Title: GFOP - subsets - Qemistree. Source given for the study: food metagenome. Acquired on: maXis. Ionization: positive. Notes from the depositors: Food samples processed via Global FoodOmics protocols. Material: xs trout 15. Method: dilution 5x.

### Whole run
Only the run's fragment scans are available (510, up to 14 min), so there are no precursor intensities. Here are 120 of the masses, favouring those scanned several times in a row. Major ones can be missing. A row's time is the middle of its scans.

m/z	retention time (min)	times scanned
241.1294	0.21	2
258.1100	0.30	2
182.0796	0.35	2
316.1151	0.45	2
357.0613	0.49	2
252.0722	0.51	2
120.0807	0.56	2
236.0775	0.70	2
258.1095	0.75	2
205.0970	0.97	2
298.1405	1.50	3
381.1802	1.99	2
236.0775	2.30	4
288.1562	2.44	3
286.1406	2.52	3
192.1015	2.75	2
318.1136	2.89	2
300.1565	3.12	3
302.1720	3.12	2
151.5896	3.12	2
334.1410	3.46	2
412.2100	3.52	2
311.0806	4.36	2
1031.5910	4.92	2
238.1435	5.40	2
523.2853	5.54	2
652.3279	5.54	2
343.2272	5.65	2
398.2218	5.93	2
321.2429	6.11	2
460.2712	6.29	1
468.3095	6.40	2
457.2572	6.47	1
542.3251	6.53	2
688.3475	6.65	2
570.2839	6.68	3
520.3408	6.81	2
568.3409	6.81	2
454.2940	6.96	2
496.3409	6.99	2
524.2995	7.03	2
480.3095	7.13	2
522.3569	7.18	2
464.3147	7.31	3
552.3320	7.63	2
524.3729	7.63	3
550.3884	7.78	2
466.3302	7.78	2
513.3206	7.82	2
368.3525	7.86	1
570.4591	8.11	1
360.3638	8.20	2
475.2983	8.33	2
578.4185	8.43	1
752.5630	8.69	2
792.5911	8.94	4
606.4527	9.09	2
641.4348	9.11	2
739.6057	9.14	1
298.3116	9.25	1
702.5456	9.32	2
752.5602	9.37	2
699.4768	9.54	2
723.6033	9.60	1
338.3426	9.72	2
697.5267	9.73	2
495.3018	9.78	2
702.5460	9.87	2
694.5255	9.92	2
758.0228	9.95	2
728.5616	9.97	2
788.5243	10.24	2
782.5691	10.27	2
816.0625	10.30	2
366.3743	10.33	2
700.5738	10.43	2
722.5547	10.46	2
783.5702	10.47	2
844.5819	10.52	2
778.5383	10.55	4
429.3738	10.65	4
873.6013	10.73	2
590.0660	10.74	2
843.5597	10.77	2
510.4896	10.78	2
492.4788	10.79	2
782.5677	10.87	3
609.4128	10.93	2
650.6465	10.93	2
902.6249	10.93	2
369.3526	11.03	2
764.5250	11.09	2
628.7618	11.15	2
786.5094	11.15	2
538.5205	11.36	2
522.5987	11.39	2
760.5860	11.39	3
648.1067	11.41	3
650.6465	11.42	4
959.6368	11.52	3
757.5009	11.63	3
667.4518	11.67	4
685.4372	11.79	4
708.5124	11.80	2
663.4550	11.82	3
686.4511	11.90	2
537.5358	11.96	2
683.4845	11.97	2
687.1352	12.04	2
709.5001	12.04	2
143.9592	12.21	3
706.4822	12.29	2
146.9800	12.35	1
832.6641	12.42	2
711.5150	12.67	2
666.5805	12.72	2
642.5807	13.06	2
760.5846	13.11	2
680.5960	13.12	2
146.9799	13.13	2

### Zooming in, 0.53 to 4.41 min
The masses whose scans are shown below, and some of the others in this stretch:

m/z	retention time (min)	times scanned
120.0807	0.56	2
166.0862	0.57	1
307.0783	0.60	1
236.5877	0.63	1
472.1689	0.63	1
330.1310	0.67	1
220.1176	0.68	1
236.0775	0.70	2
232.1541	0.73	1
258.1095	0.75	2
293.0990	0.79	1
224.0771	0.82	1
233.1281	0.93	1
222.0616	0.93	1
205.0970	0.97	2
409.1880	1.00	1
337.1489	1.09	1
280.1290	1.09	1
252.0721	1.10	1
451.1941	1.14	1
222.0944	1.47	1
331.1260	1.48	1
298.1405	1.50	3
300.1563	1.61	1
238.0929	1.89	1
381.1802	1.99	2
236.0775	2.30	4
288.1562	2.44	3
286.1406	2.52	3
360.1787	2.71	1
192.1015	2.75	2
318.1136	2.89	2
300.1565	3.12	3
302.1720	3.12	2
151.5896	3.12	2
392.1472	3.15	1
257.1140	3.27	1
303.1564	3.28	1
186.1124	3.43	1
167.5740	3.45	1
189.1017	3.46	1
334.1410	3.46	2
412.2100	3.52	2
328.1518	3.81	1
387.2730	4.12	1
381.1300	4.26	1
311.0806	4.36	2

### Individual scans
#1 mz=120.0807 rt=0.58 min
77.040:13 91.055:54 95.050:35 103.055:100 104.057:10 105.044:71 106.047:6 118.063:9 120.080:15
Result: Composition C8H10N+; not identified further. A better scan would help confirm this.

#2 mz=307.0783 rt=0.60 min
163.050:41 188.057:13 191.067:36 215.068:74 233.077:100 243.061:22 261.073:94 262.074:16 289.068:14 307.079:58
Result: Best ion formula, uncertain: C16H13F2O4+.
Peaks: 191.067: C12H9F2+ | 233.077: C14H11F2O+ (C2H2O3 lost) | 243.061: C15H9F2O+ (CH2O2 + H2O lost) | 261.073: C15H11F2O2+ (CH2O2 lost) | 289.068: C16H11F2O3+ (H2O lost) | 307.079: precursor

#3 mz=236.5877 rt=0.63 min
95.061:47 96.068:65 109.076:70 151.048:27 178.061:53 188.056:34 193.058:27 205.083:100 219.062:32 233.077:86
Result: No annotation.

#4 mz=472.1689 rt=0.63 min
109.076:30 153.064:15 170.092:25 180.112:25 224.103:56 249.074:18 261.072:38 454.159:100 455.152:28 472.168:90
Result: Neutral losses: H2O to 454.159. By mass alone: 170.092 C7H12N3O2+, 109.076 C6H9N2+. Ranked ion formulas (unconfirmed): C18H26N5O10+ 0.15.

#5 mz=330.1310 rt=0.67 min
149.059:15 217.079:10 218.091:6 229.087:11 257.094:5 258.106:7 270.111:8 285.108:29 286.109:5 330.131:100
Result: Neutral losses: CH3NO to 285.108, C2H4O2 to 270.111. Ranked ion formulas (unconfirmed): C14H24N3O2S2+ 0.22.

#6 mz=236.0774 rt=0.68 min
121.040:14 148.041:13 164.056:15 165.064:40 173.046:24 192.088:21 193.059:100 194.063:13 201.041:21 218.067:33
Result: C9H10N5O3+; most likely C9H9N5O3 as [M+H]+. No structure assigned. Likely class: Pteridines and derivatives.
Peaks: 121.040: C6H5N2O+ | 164.056: C6H6N5O+ (C3H4O2 lost) | 165.064: C6H7N5O+• | 173.046: C8H5N4O+ (CH5NO2 lost) | 192.088: C8H10N5O+ (CO2 lost) | 193.059: C7H7N5O2+• | 201.041: C9H5N4O2+ (H2O + NH3 lost) | 218.067: C9H8N5O2+ (H2O lost)
Ranked candidates for C9H9N5O3 [M+H]+: 2-amino-6-(1-hydroxy-2-oxopropyl)-3H-pteridin-4-one, CC(=O)C(O)c1cnc2nc(N)[nH]c(=O)c2n1: 29% | something else: 71%

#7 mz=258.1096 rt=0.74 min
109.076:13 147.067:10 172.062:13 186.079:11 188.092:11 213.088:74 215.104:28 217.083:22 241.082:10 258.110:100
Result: Neutral losses: NH3 to 241.082, HNCO to 215.104, CH3NO to 213.088. By mass alone: 109.076 C6H9N2+. Ranked ion formulas (unconfirmed): C10H16N3O5+ 0.40.

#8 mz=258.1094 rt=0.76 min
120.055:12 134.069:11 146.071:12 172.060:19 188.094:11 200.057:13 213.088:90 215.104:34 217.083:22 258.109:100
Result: Neutral losses: HNCO to 215.104, CH3NO to 213.088. Ranked ion formulas (unconfirmed): C10H16N3O5+ 0.81; C8H21NO6P+ 0.13. Top candidate: [M+H]+ of C10H15N3O5. Assuming C10H16N3O5+: assigned product ions: 217.083 C8H13N2O5+, 215.104 C9H15N2O4+, 213.088 C9H13N2O4+, 172.060 C7H10NO4+, 146.071 C8H8N3+.

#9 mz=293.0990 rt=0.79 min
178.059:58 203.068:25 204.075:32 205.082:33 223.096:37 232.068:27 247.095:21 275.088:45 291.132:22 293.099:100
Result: Neutral losses: H2O to 275.088. Ranked ion formulas (unconfirmed): C13H18NaO6+ 0.13.

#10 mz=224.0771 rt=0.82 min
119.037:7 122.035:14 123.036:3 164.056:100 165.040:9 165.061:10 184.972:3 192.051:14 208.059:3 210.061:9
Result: Neutral losses: CH4O to 192.051, C2H4O2 to 164.056. By mass alone: 122.035 C5H4N3O+.

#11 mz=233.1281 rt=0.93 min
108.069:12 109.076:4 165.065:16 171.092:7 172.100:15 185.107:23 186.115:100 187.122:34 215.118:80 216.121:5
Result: Best ion formula, uncertain: C13H17N2O2+.
Peaks: 171.092: C11H11N2+ (C2H6O2 lost) | 172.100: C11H12N2+• | 185.107: C12H13N2+ (CH4O2 lost) | 186.115: C12H14N2+• | 215.118: C13H15N2O+ (H2O lost)
Ranked candidates for C13H16N2O2 [M+H]+: Pirmagrel, O=C(O)CCCCCc1cccc2cncn12: 34% | something else: 66%

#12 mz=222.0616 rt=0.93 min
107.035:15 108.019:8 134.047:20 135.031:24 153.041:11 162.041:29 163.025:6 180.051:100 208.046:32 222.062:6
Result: [M+H]+ of C8H7N5O3; a weak lead is COC(=O)c1cnc2nc(N)[nH]c(=O)c2n1 or something close to it. Likely class: Pteridines and derivatives.
Peaks: 107.035: C4H3N4+ | 108.019: C4H2N3O+ | 134.047: C5H4N5+ (C3H4O3 lost) | 135.031: C5H3N4O+ (C3H5NO2 lost) | 153.041: C5H5N4O2+ (C3H3NO lost) | 162.041: C6H4N5O+ (C2H4O2 lost) | 180.051: C6H6N5O2+ (C2H2O lost) | 208.046: C7H6N5O3+ (CH2 lost) | 222.062: precursor
Ranked candidates for C8H7N5O3 [M+H]+: COC(=O)c1cnc2nc(N)[nH]c(=O)c2n1: 33% | something else: 67%

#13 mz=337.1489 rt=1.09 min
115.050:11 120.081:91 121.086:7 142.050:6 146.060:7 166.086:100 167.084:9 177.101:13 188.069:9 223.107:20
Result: C15H21N4O5+; most likely C15H20N4O5 as [M+H]+. No structure assigned. Likely class: Polypeptides.
Peaks: 115.050: C4H7N2O2+ | 120.081: C8H10N+ | 142.050: C6H8NO3+ | 146.060: C9H8NO+ | 166.086: C9H12NO2+ | 223.107: C11H15N2O3+
Ranked candidates for C15H20N4O5 [M+H]+: NCC(=O)NCC(=O)NCC(=O)NC(Cc1ccccc1)C(=O)O (in silico): 22% | something else: 78%

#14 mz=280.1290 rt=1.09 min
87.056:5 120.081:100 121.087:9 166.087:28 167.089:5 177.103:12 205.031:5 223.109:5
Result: Likely Gly-Gly-Phe, NCC(=O)NCC(=O)NC(Cc1ccccc1)C(=O)O or a close isomer (C13H17N3O4, [M+H]+). Likely class: Carboxylic acids and derivatives.
Peaks: 87.056: C3H7N2O+ | 120.081: C8H10N+ | 166.087: C9H12NO2+ | 177.103: C10H13N2O+

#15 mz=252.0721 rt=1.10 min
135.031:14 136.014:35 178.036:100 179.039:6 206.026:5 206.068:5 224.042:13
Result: Neutral losses: C2H4 to 224.042.

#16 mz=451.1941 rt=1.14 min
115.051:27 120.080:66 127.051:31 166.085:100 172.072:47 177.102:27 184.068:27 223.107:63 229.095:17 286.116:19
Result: Best ion formula, uncertain: C19H27N6O7+.
Peaks: 115.051: C4H7N2O2+ | 120.080: C8H10N+ | 127.051: C5H7N2O2+ | 166.085: C7H10N4O+• | 172.072: C6H10N3O3+ | 177.102: C10H13N2O+ | 223.107: C11H15N2O3+ | 229.095: C10H15NO5+• | 286.116: C10H16N5O5+
Ranked candidates for C19H26N6O7 [M+H]+: NC(Cc1ccccc1)C(=O)NCC(=O)NCC(=O)NCC(=O)NCC(=O)NCC(=O)O: 34% | something else: 66%

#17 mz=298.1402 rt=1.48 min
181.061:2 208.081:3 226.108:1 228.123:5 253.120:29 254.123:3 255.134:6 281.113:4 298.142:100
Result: Neutral losses: NH3 to 281.113, HNCO to 255.134.

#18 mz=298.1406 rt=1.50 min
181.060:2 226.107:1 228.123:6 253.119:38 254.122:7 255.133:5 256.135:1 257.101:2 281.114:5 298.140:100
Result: Neutral losses: NH3 to 281.114, HNCO to 255.133, CH3NO to 253.119. Ranked ion formulas (unconfirmed): C13H20N3O5+ 0.88. Top candidate: [M+H]+ of C13H19N3O5. Assuming C13H20N3O5+: fragments: 281.114 C13H17N2O5+, 255.133 C12H19N2O4+, 253.119 C12H17N2O4+, 228.123 C11H18NO4+.

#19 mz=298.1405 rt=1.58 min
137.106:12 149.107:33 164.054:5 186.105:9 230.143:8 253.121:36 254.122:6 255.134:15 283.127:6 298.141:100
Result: Neutral losses: HNCO to 255.134. By mass alone: 149.107 C9H13N2+.

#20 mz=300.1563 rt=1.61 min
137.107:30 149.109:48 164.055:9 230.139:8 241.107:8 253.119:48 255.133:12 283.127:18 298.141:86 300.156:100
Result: By mass alone: 137.107 C8H13N2+.

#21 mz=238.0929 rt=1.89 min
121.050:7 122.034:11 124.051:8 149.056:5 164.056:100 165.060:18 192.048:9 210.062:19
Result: C9H12N5O3+; most likely C9H11N5O3 as [M+H]+. No structure assigned.
Peaks: 121.050: C5H5N4+ | 122.034: C5H4N3O+ | 124.051: C5H6N3O+ | 164.056: C6H6N5O+ (C3H6O2 lost) | 210.062: C7H8N5O3+ (C2H4 lost)
Ranked candidates for C9H11N5O3 [M+H]+: CCOC(=O)C1=Nc2c(nc(N)[nH]c2=O)NC1 (in silico): 13% | ethyl 2-(2-amino-6-oxo-1,7-dihydropurin-8-yl)acetate, CCOC(=O)Cc1nc2nc(N)[nH]c(=O)c2[nH]1: 10% | CCOC(=O)Cc1cc(=O)n2[nH]c(N)nc2n1: 4% | ethyl 2-(6-amino-2-oxo-7H-purin-1-yl)acetate, CCOC(=O)Cn1c(N)c2[nH]cnc2nc1=O: 3% | something else: 70%

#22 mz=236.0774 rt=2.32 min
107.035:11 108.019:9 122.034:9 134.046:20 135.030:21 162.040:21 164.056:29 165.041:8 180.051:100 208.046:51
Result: C9H10N5O3+; most likely C9H9N5O3 as [M+H]+. No structure assigned. Likely class: Pteridines and derivatives.
Peaks: 107.035: C4H3N4+ | 108.019: C4H2N3O+ | 122.034: C5H4N3O+ | 134.046: C5H4N5+ | 135.030: C5H3N4O+ | 164.056: C6H6N5O+ (C3H4O2 lost) | 165.041: C6H5N4O2+ (C3H5NO lost) | 180.051: C6H6N5O2+ (C3H4O lost) | 208.046: C7H6N5O3+ (C2H4 lost)
Ranked candidates for C9H9N5O3 [M+H]+: CCOC(=O)c1cnc2[nH]c(N)nc(=O)c2n1 (in silico): 17% | ethyl 2-amino-4-oxo-3H-pteridine-7-carboxylate, CCOC(=O)c1cnc2c(=O)[nH]c(N)nc2n1 (in silico): 5% | something else: 78%

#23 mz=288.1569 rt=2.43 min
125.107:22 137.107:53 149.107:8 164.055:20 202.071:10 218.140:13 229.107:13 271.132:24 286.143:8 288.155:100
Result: By mass alone: 149.107 C9H13N2+, 137.107 C8H13N2+, 125.107 C7H13N2+.

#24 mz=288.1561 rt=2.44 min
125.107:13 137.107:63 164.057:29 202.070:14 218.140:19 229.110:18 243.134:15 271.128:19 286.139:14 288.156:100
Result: Neutral losses: NH3 to 271.128, CH3NO to 243.134. By mass alone: 137.107 C8H13N2+, 125.107 C7H13N2+. Ranked ion formulas (unconfirmed): C13H26N3S2+ 0.22.

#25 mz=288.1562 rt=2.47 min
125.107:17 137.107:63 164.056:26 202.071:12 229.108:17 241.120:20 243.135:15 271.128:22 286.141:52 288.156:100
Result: Neutral losses: CH3NO to 243.135. By mass alone: 137.107 C8H13N2+, 125.107 C7H13N2+. Ranked ion formulas (unconfirmed): C13H26N3S2+ 0.14.

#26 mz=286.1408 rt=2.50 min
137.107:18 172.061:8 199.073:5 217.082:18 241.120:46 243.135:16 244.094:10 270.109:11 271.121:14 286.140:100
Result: Neutral losses: C3H6 to 244.094, HNCO to 243.135, CH3NO to 241.120. Ranked ion formulas (unconfirmed): C12H20N3O5+ 0.54. Top candidate: [M+H]+ of C12H19N3O5. Assuming C12H20N3O5+: fragment formulas: 270.109 C11H16N3O5+, 243.135 C11H19N2O4+, 241.120 C11H17N2O4+, 217.082 C8H13N2O5+, 172.061 C7H10NO4+, 137.107 C8H13N2+.

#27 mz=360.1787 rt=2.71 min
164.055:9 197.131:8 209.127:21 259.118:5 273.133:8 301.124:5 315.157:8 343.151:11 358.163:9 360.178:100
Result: Best ion formula, uncertain: C18H27NNaO5+.
Peaks: 164.055: C5H10NO5+ | 259.118: C13H18NNaO3+• | 273.133: C14H20NNaO3+• | 315.157: C17H24NaO4+ (CH3NO lost) | 343.151: C18H24NaO5+ (NH3 lost) | 360.178: precursor

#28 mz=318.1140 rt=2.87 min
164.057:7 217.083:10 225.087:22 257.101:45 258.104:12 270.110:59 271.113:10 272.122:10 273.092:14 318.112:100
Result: Neutral losses: CH3NO to 273.092, CH4S to 270.110.

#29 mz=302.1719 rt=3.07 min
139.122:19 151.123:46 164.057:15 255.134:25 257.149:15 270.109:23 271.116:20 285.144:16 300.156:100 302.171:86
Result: Neutral losses: NH3 to 285.144, CH3NO to 257.149. Ranked ion formulas (unconfirmed): C13H24N3O5+ 0.69; C14H28N3S2+ 0.31. Top candidate: [M+H]+ of C13H23N3O5. Assuming C13H24N3O5+: assigned product ions: 285.144 C13H21N2O5+, 257.149 C12H21N2O4+, 255.134 C12H19N2O4+, 151.123 C9H15N2+, 139.122 C8H15N2+.

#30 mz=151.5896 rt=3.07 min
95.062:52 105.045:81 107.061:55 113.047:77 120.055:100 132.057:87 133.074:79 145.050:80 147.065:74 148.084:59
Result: No annotation.

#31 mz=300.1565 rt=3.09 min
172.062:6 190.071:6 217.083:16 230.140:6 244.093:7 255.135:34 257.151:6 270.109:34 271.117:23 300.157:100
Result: Neutral losses: HNCO to 257.151, CH3NO to 255.135, C4H8 to 244.093. Ranked ion formulas (unconfirmed): C13H22N3O5+ 0.66. Top candidate: [M+H]+ of C13H21N3O5. Assuming C13H22N3O5+: fragments: 270.109 C11H16N3O5+, 257.151 C12H21N2O4+, 255.135 C12H19N2O4+, 244.093 C9H14N3O5+, 217.083 C8H13N2O5+, 190.071 C7H12NO5+, 172.062 C7H10NO4+.

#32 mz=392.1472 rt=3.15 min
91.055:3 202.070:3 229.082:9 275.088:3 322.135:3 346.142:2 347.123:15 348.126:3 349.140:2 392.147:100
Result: Neutral losses: HNCO to 349.140, CH2O2 to 346.142. Ranked ion formulas (unconfirmed): C19H26N3O2S2+ 0.75. Top candidate: [M+H]+ of C19H25N3O2S2. Assuming C19H26N3O2S2+: assigned ions: 349.140 C18H25N2OS2+, 347.123 C18H23N2OS2+, 346.142 C18H24N3S2+, 275.088 C11H19N2O2S2+, 229.082 C10H17N2S2+, 202.070 C12H12NS+, 91.055 C7H7+.

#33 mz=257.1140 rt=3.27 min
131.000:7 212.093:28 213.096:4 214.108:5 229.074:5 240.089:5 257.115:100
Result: Neutral losses: HNCO to 214.108, CH3NO to 212.093.

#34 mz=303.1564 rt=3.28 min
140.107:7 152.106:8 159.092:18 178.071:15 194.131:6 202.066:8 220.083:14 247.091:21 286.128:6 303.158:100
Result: Neutral losses: NH3 to 286.128. By mass alone: 159.092 C10H11N2+, 140.107 C8H14NO+. Possible markers: 159.092 (tryptophan immonium).

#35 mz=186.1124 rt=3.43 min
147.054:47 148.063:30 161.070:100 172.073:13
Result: Best ion formula, uncertain: C9H16NO3+. Much of the strong signal is not assigned to this ion.

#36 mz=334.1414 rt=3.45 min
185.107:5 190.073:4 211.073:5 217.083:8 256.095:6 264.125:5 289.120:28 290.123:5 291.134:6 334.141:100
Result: Best ion formula, uncertain: C19H21NNaO3+. Another ion of the same compound would help confirm this.
Peaks: 211.073: C12H12NaO2+ | 217.083: C11H14NaO3+ | 256.095: C13H15NNaO3+ (C6H6 lost) | 289.120: C18H18NaO2+ (CH3NO lost) | 291.134: C18H20NaO2+ (HNCO lost) | 334.141: precursor

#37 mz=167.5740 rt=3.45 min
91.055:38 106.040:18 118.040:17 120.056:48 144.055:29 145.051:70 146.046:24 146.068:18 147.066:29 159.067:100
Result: Unknown.

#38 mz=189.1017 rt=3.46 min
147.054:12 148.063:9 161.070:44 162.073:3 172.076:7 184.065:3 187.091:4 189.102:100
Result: Best ion formula, uncertain: C11H13N2O+.
Peaks: 148.063: C8H8N2O+• | 161.070: C9H9N2O+ (C2H4 lost) | 172.076: C11H10NO+ (NH3 lost) | 189.102: precursor

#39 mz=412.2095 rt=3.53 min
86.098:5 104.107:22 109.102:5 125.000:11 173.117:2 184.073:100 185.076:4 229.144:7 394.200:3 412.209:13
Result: A weak lead: LPC 9:1;O, C17H34NO8P, [M+H]+.
Peaks: 104.107: C5H14NO+ | 109.102: C8H13+ | 125.000: C2H6O4P+ | 184.073: C5H15NO4P+ | 229.144: C12H21O4+ | 412.209: precursor

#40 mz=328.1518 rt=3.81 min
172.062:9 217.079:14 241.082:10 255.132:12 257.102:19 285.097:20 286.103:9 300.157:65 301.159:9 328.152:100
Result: Best ion formula, uncertain: C17H23NNaO4+. Another ion of the same compound would help confirm this.
Peaks: 257.102: C13H16NNaO3+• | 285.097: C14H16NNaO4+• | 300.157: C16H23NNaO3+ (CO lost) | 328.152: precursor

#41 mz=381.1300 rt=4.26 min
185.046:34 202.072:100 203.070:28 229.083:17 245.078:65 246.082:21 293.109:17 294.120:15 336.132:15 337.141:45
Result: Ranked ion formulas (unconfirmed): C18H25N2O3S2+ 0.25.

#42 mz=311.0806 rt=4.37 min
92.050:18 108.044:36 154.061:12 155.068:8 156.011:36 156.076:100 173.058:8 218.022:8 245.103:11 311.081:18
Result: [M+H]+ of C12H14N4O4S, probably Sulfadimethoxine, COc1cc(NS(=O)(=O)c2ccc(N)cc2)nc(OC)n1. Likely class: Benzene and substituted derivatives.
Peaks: 92.050: C6H6N+ from *c1ccc(N)cc1 | 108.044: C6H6NO+ | 154.061: C6H8N3O2+ from *Nc1cc(OC)nc(OC)n1 | 156.011: C6H6NO2S+ from *S(=O)(=O)c1ccc(N)cc1 | 156.076: C6H10N3O2+ from *Nc1cc(OC)nc(OC)n1 | 218.022: C6H8N3O4S+ from *S(=O)(=O)Nc1cc(OC)nc(OC)n1 | 245.103: C12H13N4O2+ (H2O2S lost) | 311.081: precursor
Ranked candidates for C12H14N4O4S [M+H]+: Sulfadimethoxine, COc1cc(NS(=O)(=O)c2ccc(N)cc2)nc(OC)n1: 79% | sulphamoprine, COc1cc(OC)nc(NS(=O)(=O)c2ccc(N)cc2)n1: 9% | Sulfadoxine, COc1ncnc(NS(=O)(=O)c2ccc(N)cc2)c1OC: 5% | something else: 7%

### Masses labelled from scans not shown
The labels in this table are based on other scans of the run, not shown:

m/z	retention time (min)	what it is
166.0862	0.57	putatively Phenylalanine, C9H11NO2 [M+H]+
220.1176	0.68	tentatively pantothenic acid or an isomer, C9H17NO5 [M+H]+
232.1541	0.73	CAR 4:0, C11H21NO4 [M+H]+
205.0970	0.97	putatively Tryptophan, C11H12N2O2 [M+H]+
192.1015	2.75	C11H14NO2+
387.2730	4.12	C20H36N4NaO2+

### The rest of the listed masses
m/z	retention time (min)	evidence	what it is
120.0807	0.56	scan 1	probably C8H10N+
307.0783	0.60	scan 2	tentatively C16H13F2O4+
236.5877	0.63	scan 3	unknown
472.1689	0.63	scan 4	unknown
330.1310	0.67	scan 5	unknown
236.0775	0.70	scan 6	probably C9H9N5O3 [M+H]+
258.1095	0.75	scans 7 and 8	unknown
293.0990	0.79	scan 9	unknown
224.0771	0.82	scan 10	unknown
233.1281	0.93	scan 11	tentatively C13H17N2O2+
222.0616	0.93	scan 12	tentatively COC(=O)c1cnc2nc(N)[nH]c(=O)c2n1 or an isomer, C8H7N5O3 [M+H]+
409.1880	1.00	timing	probably [2M+H]+ of the molecule that gives 205.0970 (putatively Tryptophan)
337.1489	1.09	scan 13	probably C15H20N4O5 [M+H]+
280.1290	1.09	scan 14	likely Gly-Gly-Phe or an isomer, C13H17N3O4 [M+H]+
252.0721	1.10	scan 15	unknown
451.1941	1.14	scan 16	tentatively C19H27N6O7+
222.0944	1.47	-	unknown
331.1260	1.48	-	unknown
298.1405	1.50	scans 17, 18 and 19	unknown
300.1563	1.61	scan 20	unknown
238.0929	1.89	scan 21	probably C9H11N5O3 [M+H]+
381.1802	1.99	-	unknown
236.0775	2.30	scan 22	probably C9H9N5O3 [M+H]+
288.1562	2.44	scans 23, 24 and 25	unknown
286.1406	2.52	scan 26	unknown
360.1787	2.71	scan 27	tentatively C18H27NNaO5+
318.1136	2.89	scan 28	unknown
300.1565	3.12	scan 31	unknown
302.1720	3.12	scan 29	unknown
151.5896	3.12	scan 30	unknown
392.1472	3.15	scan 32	unknown
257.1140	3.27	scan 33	unknown
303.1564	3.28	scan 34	unknown
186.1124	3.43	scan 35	tentatively C9H16NO3+ (the spectrum may be mixed)
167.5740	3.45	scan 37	unknown
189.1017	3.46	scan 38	tentatively C11H13N2O+
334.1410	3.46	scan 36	tentatively C19H21NNaO3+
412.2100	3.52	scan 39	tentatively LPC 9:1;O, C17H34NO8P [M+H]+
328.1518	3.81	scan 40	tentatively C17H23NNaO4+
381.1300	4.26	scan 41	unknown
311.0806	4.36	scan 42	likely Sulfadimethoxine, C12H14N4O4S [M+H]+, often an added standard

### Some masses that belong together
- At 0.97 min, 2 masses probably come from one molecule, putatively Tryptophan (C11H12N2O2): 205.0970 [M+H]+ and 409.1880 [2M+H]+.